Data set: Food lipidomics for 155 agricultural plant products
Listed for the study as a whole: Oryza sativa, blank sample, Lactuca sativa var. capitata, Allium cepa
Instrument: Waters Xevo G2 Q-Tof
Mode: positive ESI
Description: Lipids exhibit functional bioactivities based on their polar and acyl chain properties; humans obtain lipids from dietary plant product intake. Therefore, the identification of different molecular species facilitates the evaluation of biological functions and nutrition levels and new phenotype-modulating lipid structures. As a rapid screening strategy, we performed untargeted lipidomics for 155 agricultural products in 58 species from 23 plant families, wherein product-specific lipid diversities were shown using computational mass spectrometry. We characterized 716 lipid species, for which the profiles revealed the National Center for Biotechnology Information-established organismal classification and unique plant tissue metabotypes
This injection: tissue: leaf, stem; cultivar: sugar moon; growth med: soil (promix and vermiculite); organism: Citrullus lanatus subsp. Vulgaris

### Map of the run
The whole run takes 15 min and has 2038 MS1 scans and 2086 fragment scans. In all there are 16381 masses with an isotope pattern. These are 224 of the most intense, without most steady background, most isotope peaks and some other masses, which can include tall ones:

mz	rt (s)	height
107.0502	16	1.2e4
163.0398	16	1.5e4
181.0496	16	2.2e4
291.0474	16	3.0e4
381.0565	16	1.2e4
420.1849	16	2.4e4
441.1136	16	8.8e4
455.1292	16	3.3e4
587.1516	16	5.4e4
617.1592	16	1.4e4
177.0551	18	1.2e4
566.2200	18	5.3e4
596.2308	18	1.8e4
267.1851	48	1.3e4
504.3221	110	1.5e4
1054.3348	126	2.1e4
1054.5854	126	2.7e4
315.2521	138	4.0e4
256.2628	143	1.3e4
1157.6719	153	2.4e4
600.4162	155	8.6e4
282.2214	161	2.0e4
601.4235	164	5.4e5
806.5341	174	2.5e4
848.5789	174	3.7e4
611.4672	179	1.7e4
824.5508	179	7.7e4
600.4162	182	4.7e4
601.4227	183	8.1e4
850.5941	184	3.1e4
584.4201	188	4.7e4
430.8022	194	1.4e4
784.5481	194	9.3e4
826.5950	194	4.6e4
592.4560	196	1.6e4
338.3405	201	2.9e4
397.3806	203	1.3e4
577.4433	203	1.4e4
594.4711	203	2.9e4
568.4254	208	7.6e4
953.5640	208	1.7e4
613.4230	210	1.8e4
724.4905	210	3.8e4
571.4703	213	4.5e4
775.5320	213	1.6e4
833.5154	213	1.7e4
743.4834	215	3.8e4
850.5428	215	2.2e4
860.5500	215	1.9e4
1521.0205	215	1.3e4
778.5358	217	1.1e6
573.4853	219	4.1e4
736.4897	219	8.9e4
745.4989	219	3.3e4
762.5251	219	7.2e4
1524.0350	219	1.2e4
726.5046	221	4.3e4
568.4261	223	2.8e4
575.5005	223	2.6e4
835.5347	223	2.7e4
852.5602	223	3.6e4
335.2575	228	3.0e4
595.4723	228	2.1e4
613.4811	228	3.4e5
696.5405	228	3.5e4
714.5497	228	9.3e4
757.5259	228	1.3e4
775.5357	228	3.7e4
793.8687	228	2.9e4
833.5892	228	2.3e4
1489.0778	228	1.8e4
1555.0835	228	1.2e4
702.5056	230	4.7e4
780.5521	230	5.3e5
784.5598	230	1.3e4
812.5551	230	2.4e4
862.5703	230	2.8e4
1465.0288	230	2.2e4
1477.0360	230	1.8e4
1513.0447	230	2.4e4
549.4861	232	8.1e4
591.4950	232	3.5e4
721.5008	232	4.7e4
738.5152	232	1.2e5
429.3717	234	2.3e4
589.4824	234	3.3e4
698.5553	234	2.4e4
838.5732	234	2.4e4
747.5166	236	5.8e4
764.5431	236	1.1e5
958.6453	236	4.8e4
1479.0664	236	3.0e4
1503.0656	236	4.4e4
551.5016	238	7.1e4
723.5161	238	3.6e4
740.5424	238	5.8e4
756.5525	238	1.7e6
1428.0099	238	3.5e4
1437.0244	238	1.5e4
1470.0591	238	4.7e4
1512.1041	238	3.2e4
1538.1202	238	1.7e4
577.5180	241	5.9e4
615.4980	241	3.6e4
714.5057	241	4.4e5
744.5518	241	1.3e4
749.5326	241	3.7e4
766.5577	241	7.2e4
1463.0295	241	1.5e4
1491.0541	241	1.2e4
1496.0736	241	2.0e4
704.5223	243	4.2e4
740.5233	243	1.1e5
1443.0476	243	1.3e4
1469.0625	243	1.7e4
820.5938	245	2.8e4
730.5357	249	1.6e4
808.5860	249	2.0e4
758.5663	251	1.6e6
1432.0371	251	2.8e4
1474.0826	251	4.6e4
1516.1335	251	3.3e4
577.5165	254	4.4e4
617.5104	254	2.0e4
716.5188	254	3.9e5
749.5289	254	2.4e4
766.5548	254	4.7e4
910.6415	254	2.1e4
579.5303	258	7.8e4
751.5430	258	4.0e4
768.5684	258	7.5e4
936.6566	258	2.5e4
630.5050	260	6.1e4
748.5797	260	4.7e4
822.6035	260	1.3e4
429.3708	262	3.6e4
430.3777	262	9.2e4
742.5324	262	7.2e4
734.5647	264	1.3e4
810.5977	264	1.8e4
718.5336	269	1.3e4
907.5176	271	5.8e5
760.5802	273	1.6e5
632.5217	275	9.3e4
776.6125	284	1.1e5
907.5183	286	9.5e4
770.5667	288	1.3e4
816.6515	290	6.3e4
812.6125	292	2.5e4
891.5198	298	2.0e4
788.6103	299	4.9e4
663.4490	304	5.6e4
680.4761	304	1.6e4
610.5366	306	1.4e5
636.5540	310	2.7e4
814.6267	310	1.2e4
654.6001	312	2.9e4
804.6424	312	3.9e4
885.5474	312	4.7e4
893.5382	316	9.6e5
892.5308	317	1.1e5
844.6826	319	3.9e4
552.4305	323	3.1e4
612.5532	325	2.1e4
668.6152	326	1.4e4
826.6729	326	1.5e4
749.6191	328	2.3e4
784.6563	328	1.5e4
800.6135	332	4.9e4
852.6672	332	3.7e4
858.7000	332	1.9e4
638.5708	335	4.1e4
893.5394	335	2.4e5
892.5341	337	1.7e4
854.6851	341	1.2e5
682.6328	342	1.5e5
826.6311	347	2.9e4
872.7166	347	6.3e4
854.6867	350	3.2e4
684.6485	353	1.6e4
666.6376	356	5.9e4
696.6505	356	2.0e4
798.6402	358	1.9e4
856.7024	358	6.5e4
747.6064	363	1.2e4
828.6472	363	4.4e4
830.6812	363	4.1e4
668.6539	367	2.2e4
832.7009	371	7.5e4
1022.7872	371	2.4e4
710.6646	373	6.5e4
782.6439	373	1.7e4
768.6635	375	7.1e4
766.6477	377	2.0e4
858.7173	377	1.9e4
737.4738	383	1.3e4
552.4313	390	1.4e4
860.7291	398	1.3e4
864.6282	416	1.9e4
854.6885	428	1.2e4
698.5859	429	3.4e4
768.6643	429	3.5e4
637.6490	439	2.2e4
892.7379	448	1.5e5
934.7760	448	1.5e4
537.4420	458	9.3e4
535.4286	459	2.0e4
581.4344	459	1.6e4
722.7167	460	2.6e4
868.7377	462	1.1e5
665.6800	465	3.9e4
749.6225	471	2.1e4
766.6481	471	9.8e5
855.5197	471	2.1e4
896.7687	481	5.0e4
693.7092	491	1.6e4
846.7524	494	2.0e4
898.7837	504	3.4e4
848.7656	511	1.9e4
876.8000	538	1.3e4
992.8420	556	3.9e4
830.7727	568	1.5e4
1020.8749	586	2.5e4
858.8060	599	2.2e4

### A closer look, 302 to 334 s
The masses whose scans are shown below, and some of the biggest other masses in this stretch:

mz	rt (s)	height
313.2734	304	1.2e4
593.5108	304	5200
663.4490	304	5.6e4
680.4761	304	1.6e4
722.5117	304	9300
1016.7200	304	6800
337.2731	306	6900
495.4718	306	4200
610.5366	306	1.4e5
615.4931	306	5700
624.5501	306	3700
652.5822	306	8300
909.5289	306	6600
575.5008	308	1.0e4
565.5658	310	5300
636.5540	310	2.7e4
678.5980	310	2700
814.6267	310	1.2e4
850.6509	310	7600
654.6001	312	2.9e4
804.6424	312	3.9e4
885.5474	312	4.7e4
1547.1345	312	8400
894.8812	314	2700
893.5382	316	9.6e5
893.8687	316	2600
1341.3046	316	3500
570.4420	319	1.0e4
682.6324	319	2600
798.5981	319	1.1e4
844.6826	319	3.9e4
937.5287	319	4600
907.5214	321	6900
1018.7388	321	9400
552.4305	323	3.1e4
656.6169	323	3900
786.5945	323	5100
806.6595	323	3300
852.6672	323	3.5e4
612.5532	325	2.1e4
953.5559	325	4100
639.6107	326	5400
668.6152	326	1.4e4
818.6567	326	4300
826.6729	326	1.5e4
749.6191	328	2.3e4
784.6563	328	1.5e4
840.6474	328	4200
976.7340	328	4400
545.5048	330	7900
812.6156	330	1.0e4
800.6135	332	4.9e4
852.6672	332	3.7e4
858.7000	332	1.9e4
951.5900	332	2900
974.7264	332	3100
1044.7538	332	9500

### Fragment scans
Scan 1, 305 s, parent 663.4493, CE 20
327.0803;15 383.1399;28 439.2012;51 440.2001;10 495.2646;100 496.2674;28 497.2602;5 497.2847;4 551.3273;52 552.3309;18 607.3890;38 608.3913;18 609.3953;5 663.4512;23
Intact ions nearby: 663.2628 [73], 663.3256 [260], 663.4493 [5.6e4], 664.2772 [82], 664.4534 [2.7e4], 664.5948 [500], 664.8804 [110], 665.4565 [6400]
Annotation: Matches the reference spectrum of Tris(2,4-di-tert-butylphenyl)phosphate. Formula C42H63O4P, ion [M+H]+, structure CC(C)(C)c1ccc(OP(=O)(Oc2ccc(C(C)(C)C)cc2C(C)(C)C)Oc2ccc(C(C)(C)C)cc2C(C)(C)C)c(C(C)(C)C)c1.
Peaks:
- 663.4512 = precursor
- 607.3890 = C38H56O4P+ loss of C4H8
- 551.3273 = C34H48O4P+ loss of C8H16
- 495.2646 = C30H40O4P+ loss of C12H24
- 439.2012 = C26H32O4P+
- 383.1399 = C22H24O4P+

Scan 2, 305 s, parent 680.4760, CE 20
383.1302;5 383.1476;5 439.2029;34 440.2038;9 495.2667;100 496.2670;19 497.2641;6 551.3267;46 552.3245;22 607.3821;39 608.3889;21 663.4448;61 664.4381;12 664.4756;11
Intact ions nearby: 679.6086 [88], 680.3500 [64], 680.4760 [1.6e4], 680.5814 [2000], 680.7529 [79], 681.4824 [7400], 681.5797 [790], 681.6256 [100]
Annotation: Elutes with scan 1, and the two masses fit one molecule, C42H63O4P, as [M+H]+ there and [M+NH4]+ here. The ion is then C42H67NO4P+.
Peaks:
- 608.3889 = C37H55NO4P+ loss of C5H12
- 552.3245 = C33H47NO4P+ loss of C9H20
- 551.3267 = C34H48O4P+ loss of C8H19N
- 495.2667 = C30H40O4P+ loss of C12H27N
- 439.2029 = C26H32O4P+

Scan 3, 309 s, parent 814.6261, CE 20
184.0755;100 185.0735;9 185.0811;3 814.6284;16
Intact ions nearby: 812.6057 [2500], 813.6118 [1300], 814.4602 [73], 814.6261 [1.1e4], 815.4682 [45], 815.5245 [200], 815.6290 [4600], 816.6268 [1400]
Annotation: Lipid: PC 38:2 (C46H88NO8P, [M+H]+).
Peaks:
- 814.6284 = precursor
- 184.0755 = C12H10NO+

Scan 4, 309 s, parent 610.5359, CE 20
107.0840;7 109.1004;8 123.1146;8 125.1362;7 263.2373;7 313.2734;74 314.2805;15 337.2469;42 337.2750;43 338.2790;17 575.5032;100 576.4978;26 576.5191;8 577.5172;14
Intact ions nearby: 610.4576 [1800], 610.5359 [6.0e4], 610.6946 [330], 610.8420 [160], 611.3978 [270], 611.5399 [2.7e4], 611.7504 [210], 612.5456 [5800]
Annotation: Ion formula C37H72NO5+; adduct and structure open. (p = 0.90).
Peaks:
- 576.4978 = C36H66NO4+
- 575.5032 = C37H67O4+ loss of H2O + NH3
- 337.2750 = C21H37O3+
- 313.2734 = C19H37O3+
- 263.2373 = C18H31O+
- 109.1004 = C8H13+
- 107.0840 = C8H11+

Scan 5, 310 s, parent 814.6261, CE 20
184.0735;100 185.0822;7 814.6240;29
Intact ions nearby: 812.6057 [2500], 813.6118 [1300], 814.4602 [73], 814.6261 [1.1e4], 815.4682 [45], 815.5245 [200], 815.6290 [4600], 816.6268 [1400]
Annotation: Level 3: PC 38:2 | C46H88NO8P | [M+H]+. Sum composition; the individual chains are not resolved.
Peaks:
- 814.6240 = precursor
- 185.0822 = C9H13O4+
- 184.0735 = C5H15NO4P+

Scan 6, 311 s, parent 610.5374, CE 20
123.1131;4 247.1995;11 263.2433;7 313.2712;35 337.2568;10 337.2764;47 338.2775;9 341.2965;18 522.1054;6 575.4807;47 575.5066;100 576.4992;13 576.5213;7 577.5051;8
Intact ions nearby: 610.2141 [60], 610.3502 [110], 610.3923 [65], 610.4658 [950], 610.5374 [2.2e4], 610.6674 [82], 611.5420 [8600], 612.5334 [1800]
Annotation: Fragments are those of a diacylglycerol. Mass fits DG 16:0_18:2, C37H68O5, as [M+NH4]+.
Peaks:
- 576.4992 = C36H66NO4+
- 575.5066 = C37H67O4+ loss of H2O + NH3
- 337.2764 = C21H37O3+
- 313.2712 = C19H37O3+

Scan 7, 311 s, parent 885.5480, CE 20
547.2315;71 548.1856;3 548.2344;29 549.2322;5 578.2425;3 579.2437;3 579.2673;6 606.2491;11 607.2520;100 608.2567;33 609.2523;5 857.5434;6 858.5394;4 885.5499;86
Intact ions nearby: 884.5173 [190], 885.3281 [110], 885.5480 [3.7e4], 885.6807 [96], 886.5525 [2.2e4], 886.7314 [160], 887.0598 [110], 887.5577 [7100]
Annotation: Likely formula C55H72N4O6 ([M+H]+, ion C55H73N4O6+). (p = 0.88).
Peaks:
- 885.5499 = precursor
- 607.2520 = C35H35N4O6+
- 547.2315 = C33H31N4O4+

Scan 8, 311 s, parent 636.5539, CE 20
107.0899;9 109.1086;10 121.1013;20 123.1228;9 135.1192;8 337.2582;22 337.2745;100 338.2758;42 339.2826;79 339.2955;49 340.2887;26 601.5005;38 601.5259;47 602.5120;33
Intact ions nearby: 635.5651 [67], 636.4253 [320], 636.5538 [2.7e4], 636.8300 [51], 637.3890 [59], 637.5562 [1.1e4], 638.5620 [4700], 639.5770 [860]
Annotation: Ion formula C39H74NO5+; adduct and structure open. (p = 0.96).
Peaks:
- 602.5120 = C38H68NO4+
- 601.5259 = C39H69O4+ loss of H2O + NH3
- 337.2745 = C21H37O3+

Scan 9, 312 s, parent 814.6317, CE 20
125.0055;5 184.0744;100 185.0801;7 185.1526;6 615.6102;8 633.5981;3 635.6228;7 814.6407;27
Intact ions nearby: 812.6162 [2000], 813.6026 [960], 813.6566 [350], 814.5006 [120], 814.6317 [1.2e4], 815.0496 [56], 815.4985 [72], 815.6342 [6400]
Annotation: phosphatidylcholine; PC 38:2; C46H88NO8P; [M+H]+.
Peaks:
- 814.6407 = precursor
- 615.6102 = C42H79O2+ loss of C4H10NO6P
- 185.1526 = C11H21O2+

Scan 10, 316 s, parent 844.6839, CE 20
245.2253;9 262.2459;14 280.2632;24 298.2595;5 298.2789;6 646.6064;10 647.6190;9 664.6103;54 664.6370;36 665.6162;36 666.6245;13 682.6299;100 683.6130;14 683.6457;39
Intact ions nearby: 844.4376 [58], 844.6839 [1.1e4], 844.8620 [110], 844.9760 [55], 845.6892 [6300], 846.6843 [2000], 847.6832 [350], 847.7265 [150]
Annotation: Likely formula C48H93NO10 ([M+H]+, ion C48H94NO10+). (p = 0.91).
Peaks:
- 683.6130 = C42H83O6+ loss of C6H11NO4
- 682.6299 = C42H84NO5+ loss of C6H10O5
- 666.6245 = C45H80NO2+
- 665.6162 = C46H81O2+
- 664.6370 = C46H82NO+
- 664.6103 = C45H78NO2+
- 280.2632 = C18H34NO+
- 245.2253 = C18H29+

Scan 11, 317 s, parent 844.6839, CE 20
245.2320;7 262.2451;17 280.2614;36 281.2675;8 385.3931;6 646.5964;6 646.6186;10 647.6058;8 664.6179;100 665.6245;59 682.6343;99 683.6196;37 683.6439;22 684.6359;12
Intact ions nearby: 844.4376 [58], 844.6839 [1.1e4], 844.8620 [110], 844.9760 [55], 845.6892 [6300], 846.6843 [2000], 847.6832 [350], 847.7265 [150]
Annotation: Likely formula C48H93NO10 ([M+H]+, ion C48H94NO10+). (p = 0.92).
Peaks:
- 683.6196 = C42H83O6+ loss of C6H11NO4
- 682.6343 = C42H84NO5+ loss of C6H10O5
- 665.6245 = C46H81O2+
- 664.6179 = C42H82NO4+ loss of C6H12O6
- 647.6058 = C46H79O+
- 646.6186 = C42H80NO3+ loss of C6H14O7
- 646.5964 = C38H80NO6+ loss of C10H14O4
- 280.2614 = C18H34NO+

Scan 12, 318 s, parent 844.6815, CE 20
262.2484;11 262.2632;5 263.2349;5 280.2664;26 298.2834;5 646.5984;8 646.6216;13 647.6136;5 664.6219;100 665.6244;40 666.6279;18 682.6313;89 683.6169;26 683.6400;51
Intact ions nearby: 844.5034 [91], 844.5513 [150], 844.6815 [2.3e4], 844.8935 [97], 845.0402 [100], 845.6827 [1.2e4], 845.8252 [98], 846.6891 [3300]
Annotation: Likely formula C48H93NO10 ([M+H]+, ion C48H94NO10+). (p = 0.95).
Peaks:
- 683.6400 = C46H83O3+
- 683.6169 = C42H83O6+ loss of C6H11NO4
- 682.6313 = C42H84NO5+ loss of C6H10O5
- 664.6219 = C42H82NO4+ loss of C6H12O6
- 647.6136 = C46H79O+
- 646.6216 = C46H80N+
- 646.5984 = C38H80NO6+ loss of C10H14O4
- 280.2664 = C18H34NO+
- 263.2349 = C18H31O+

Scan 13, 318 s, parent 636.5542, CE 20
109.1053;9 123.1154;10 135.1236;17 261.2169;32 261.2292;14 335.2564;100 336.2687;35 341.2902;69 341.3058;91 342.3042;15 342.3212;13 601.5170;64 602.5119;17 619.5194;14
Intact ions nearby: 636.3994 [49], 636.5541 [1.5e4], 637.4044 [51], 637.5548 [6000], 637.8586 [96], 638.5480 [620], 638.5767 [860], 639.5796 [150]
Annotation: Ion formula C39H74NO5+; adduct and structure open. (p = 0.96).
Peaks:
- 602.5119 = C38H68NO4+
- 601.5170 = C39H69O4+ loss of H2O + NH3
- 342.3042 = C20H40NO3+
- 341.3058 = C21H41O3+
- 336.2687 = C24H34N+
- 335.2564 = C21H35O3+
- 123.1154 = C9H15+

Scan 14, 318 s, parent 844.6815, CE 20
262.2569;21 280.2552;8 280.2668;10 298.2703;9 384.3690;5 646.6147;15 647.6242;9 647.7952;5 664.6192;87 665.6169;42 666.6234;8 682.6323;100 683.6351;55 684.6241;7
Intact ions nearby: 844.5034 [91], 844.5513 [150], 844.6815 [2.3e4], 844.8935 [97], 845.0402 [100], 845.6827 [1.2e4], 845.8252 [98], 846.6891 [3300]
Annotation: Likely formula C48H93NO10 ([M+H]+, ion C48H94NO10+). (p = 0.96).
Peaks:
- 684.6241 = C45H82NO3+
- 683.6351 = C46H83O3+
- 682.6323 = C42H84NO5+ loss of C6H10O5
- 665.6169 = C46H81O2+
- 664.6192 = C42H82NO4+ loss of C6H12O6
- 646.6147 = C42H80NO3+ loss of C6H14O7

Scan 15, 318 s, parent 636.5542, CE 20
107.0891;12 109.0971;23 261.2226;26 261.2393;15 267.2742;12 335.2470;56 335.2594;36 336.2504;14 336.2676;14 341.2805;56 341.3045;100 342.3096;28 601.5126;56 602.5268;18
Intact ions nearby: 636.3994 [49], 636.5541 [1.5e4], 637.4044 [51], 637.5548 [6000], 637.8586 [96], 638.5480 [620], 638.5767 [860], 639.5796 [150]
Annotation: Ion formula C39H74NO5+; adduct and structure open. (p = 0.97).
Peaks:
- 601.5126 = C39H69O4+ loss of H2O + NH3
- 341.3045 = C21H41O3+
- 341.2805 = C24H37O+
- 336.2676 = C24H34N+
- 335.2594 = C21H35O3+
- 261.2226 = C18H29O+

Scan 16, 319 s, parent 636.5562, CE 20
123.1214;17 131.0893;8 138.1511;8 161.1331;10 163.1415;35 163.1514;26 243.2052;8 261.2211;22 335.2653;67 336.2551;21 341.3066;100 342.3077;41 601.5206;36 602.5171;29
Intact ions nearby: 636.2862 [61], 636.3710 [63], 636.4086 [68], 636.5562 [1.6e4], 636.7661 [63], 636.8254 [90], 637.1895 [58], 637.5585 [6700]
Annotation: Ion formula C39H74NO5+; adduct and structure open. (p = 0.96).
Peaks:
- 602.5171 = C38H68NO4+
- 601.5206 = C39H69O4+ loss of H2O + NH3
- 341.3066 = C21H41O3+
- 336.2551 = C20H34NO3+
- 261.2211 = C18H29O+
- 161.1331 = C12H17+

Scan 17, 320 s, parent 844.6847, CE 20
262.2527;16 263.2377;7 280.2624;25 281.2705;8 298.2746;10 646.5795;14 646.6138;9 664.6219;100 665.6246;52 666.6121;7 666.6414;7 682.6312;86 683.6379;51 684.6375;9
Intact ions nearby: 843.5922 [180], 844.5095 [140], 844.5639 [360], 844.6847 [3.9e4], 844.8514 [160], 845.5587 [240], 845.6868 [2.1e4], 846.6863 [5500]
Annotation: Likely formula C48H93NO10 ([M+H]+, ion C48H94NO10+). (p = 0.95).
Peaks:
- 683.6379 = C46H83O3+
- 682.6312 = C42H84NO5+ loss of C6H10O5
- 666.6414 = C42H84NO4+ loss of C6H10O6
- 666.6121 = C45H80NO2+
- 665.6246 = C46H81O2+
- 664.6219 = C42H82NO4+ loss of C6H12O6
- 646.6138 = C42H80NO3+ loss of C6H14O7
- 298.2746 = C18H36NO2+
- 280.2624 = C18H34NO+
- 263.2377 = C18H31O+
- 262.2527 = C18H32N+

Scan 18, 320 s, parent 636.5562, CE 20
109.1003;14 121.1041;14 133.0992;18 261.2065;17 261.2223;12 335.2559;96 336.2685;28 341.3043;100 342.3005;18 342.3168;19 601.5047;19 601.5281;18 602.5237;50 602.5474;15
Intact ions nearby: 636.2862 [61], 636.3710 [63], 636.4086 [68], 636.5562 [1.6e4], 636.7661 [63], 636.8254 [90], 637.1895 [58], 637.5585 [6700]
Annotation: Ion formula C39H74NO5+; adduct and structure open. (p = 1.00).
Peaks:
- 342.3168 = C24H40N+
- 342.3005 = C20H40NO3+
- 341.3043 = C21H41O3+
- 336.2685 = C24H34N+
- 335.2559 = C21H35O3+
- 261.2223 = C18H29O+
- 261.2065 = C14H29O4+
- 109.1003 = C8H13+

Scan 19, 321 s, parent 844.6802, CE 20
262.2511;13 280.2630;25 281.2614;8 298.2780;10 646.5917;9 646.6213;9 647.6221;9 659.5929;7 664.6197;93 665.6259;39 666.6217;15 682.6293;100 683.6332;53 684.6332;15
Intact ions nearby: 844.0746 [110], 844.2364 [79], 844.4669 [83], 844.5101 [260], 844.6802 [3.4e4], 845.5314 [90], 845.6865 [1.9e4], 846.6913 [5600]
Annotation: Likely formula C48H93NO10 ([M+H]+, ion C48H94NO10+). (p = 0.95).
Peaks:
- 683.6332 = C46H83O3+
- 682.6293 = C42H84NO5+ loss of C6H10O5
- 666.6217 = C45H80NO2+
- 664.6197 = C42H82NO4+ loss of C6H12O6
- 646.6213 = C46H80N+
- 280.2630 = C18H34NO+
- 262.2511 = C18H32N+

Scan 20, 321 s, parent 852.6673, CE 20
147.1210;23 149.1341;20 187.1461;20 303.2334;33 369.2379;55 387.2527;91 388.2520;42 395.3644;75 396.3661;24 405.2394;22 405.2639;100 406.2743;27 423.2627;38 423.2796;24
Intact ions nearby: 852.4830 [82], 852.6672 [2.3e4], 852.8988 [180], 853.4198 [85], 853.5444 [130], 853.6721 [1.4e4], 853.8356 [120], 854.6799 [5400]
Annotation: Best ion formula, uncertain: C53H90NO7+. (p = 0.58).
Peaks:
- 406.2743 = C27H36NO2+
- 405.2639 = C24H37O5+
- 405.2394 = C27H33O3+
- 395.3644 = C29H47+
- 388.2520 = C23H34NO4+
- 387.2527 = C24H35O4+
- 303.2334 = C20H31O2+
- 187.1461 = C14H19+
- 149.1341 = C11H17+

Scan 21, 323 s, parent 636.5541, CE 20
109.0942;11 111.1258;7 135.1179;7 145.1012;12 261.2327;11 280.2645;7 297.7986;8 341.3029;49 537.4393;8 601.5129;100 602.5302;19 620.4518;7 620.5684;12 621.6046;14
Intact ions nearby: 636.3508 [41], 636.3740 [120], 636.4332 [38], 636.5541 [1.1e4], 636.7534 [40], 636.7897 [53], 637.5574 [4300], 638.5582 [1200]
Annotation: Lipid: DG 18:0_18:3 (C39H70O5, [M+NH4]+).
Peaks:
- 601.5129 = C39H69O4+ loss of H2O + NH3
- 341.3029 = C21H41O3+
- 280.2645 = C18H34NO+
- 145.1012 = C11H13+
- 135.1179 = C10H15+

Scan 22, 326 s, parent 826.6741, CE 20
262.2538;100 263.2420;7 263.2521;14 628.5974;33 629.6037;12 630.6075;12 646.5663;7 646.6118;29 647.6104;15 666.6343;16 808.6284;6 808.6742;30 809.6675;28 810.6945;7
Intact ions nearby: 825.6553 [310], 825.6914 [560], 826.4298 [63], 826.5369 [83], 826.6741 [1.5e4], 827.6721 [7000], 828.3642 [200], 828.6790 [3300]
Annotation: A weak lead: HexCer 42:2;O3, C48H91NO9, [M+H]+. (p = 0.52).
Peaks:
- 808.6742 = C48H90NO8+ loss of H2O
- 666.6343 = C42H84NO4+ loss of C6H8O5
- 647.6104 = C46H79O+
- 646.6118 = C42H80NO3+ loss of C6H12O6
- 646.5663 = C37H76NO7+ loss of C11H16O2
- 630.6075 = C38H80NO5+ loss of C10H12O4
- 628.5974 = C42H78NO2+ loss of C6H14O7
- 262.2538 = C18H32N+

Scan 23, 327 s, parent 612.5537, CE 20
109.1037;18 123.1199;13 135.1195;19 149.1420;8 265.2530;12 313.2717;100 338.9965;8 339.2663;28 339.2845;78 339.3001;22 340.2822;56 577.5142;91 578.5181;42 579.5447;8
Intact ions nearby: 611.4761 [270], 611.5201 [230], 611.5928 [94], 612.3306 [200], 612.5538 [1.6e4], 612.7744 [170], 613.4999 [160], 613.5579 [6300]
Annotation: Ion formula C37H74NO5+; adduct and structure open. (p = 0.99). Likely class: Glycerolipids.
Peaks:
- 577.5142 = C37H69O4+ loss of H2O + NH3
- 340.2822 = C20H38NO3+
- 313.2717 = C19H37O3+
- 265.2530 = C18H33O+

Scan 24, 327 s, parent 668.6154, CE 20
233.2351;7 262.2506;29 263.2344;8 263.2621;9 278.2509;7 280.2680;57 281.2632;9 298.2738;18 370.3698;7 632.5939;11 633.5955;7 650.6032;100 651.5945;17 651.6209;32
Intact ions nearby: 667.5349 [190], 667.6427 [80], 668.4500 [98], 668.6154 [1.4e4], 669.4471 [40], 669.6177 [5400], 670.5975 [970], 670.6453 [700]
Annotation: A weak lead: Cer 41:1;O4, C41H81NO5, [M+H]+. (p = 0.58).
Peaks:
- 651.5945 = C41H79O5+ loss of NH3
- 650.6032 = C41H80NO4+ loss of H2O
- 632.5939 = C41H78NO3+ loss of 2 H2O
- 370.3698 = C23H48NO2+
- 298.2738 = C18H36NO2+
- 278.2509 = C18H32NO+
- 263.2344 = C18H31O+
- 262.2506 = C18H32N+

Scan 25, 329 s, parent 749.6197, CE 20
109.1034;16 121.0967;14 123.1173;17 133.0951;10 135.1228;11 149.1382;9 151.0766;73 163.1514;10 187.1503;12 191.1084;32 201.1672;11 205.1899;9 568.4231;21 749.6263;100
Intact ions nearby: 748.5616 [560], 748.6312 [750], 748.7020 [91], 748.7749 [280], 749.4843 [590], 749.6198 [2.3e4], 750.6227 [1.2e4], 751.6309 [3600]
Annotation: Best ion formula, uncertain: C53H81O2+. A better scan would help confirm this. (p = 0.76).
Peaks:
- 749.6263 = precursor
- 191.1084 = C12H15O2+
- 187.1503 = C14H19+
- 151.0766 = C9H11O2+
- 123.1173 = C9H15+
Ranked candidates for C53H80O2 [M+H]+:
- 31% Plastoquinone, CC(C)=CCCC(C)=CCCC(C)=CCCC(C)=CCCC(C)=CCCC(C)=CCCC(C)=CCCC(C)=CCCC(C)=CCC1=CC(=O)C(C)=C(C)C1=O
- 7% CC(C)=CCCC(C)=CCCC(C)=CCCC(C)=CCCC(C)=CCCC=C(C)CCC(C)=CCCC(C)=CCCC(C)=CCC1=CC(=O)C(C)=C(C)C1=O
- 62% none of these

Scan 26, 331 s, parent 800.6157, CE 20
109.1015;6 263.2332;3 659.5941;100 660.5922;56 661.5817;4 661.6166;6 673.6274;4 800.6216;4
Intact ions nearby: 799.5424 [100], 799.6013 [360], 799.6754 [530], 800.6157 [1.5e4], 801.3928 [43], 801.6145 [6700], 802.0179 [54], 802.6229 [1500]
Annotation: [M+H]+ of PE 40:2, C45H86NO8P (rule-based lipid annotation).
Peaks:
- 800.6216 = precursor
- 661.6166 = C43H81O4+ loss of C2H6NO4P
- 660.5922 = C42H78NO4+ loss of C3H9O4P
- 659.5941 = C43H79O4+ loss of C2H8NO4P
- 109.1015 = C8H13+

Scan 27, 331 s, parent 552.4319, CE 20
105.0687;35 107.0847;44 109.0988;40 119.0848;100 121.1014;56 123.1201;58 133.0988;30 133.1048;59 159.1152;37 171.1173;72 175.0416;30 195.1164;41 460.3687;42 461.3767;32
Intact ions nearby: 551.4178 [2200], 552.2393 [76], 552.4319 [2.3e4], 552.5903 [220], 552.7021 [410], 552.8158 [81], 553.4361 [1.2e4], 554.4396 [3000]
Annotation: No confident match or formula.

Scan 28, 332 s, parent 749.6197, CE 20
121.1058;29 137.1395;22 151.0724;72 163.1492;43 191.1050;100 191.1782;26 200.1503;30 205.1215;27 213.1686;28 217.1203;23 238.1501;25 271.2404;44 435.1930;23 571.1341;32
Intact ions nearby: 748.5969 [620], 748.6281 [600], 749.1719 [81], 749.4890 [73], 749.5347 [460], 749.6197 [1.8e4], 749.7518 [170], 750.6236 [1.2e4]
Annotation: Best ion formula, uncertain: C53H81O2+. A better scan would help confirm this. Much of the strong signal is not assigned to this ion.

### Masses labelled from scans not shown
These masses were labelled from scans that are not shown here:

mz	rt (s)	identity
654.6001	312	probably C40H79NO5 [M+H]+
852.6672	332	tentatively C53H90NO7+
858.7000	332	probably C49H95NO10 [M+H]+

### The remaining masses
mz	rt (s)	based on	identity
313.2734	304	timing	probably an in-source fragment of the molecule that gives 610.5366 (DG 16:0_18:2)
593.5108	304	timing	probably [M+H]+ of the molecule that gives 610.5366 (DG 16:0_18:2)
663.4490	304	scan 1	putatively Tris(2,4-di-tert-butylphenyl)phosphate, C42H63O4P [M+H]+, usually a lab contaminant
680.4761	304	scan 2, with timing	probably [M+NH4]+ of the molecule that gives 663.4490 (putatively Tris(2,4-di-tert-butylphenyl)phosphate), usually a lab contaminant
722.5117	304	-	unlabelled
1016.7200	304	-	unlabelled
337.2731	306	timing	probably an in-source fragment of the molecule that gives 610.5366 (DG 16:0_18:2)
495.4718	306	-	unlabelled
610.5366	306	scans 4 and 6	DG 16:0_18:2, C37H68O5 [M+NH4]+
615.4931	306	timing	probably [M+Na]+ of the molecule that gives 610.5366 (DG 16:0_18:2)
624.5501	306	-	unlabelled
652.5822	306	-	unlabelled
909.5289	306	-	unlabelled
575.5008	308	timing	probably [M+H-H2O]+ of the molecule that gives 610.5366 (DG 16:0_18:2)
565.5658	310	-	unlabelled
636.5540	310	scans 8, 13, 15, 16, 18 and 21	DG 18:0_18:3, C39H70O5 [M+NH4]+
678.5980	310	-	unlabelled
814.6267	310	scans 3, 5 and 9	PC 38:2, C46H88NO8P [M+H]+
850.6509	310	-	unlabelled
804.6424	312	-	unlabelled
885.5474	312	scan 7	probably C55H72N4O6 [M+H]+
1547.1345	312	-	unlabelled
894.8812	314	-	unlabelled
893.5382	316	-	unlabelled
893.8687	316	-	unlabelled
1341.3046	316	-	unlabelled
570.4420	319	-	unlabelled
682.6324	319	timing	probably an in-source fragment of the molecule that gives 844.6826 (C48H93NO10)
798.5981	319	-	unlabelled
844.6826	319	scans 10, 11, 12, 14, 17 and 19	probably C48H93NO10 [M+H]+
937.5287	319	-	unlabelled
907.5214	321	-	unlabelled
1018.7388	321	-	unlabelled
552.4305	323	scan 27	unlabelled
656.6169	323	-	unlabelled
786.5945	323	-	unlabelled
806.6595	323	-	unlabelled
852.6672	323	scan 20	tentatively C53H90NO7+
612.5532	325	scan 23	C37H74NO5+
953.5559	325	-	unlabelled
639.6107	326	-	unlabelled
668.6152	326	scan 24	tentatively Cer 41:1;O4, C41H81NO5 [M+H]+
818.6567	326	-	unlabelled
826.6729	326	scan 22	tentatively HexCer 42:2;O3, C48H91NO9 [M+H]+
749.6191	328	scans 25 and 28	tentatively C53H81O2+
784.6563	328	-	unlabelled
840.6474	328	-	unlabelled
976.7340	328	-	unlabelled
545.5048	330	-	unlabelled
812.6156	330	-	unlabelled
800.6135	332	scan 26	PE 40:2, C45H86NO8P [M+H]+
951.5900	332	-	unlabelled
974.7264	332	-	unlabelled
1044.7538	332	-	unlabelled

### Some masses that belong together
- At 304 s, 2 masses probably come from one molecule, putatively Tris(2,4-di-tert-butylphenyl)phosphate (C42H63O4P), usually a lab contaminant: 663.4490 [M+H]+ and 680.4761 [M+NH4]+.
- At 306 s, 6 masses probably come from one molecule, DG 16:0_18:2 (C37H68O5): 610.5366 [M+NH4]+, 593.5108 [M+H]+, 615.4931 [M+Na]+, 575.5008 [M+H-H2O]+, 313.2734 fragment and 337.2731 fragment.
- At 319 s, 2 masses probably come from one molecule, C48H93NO10: 844.6826 [M+H]+ and 682.6324 fragment.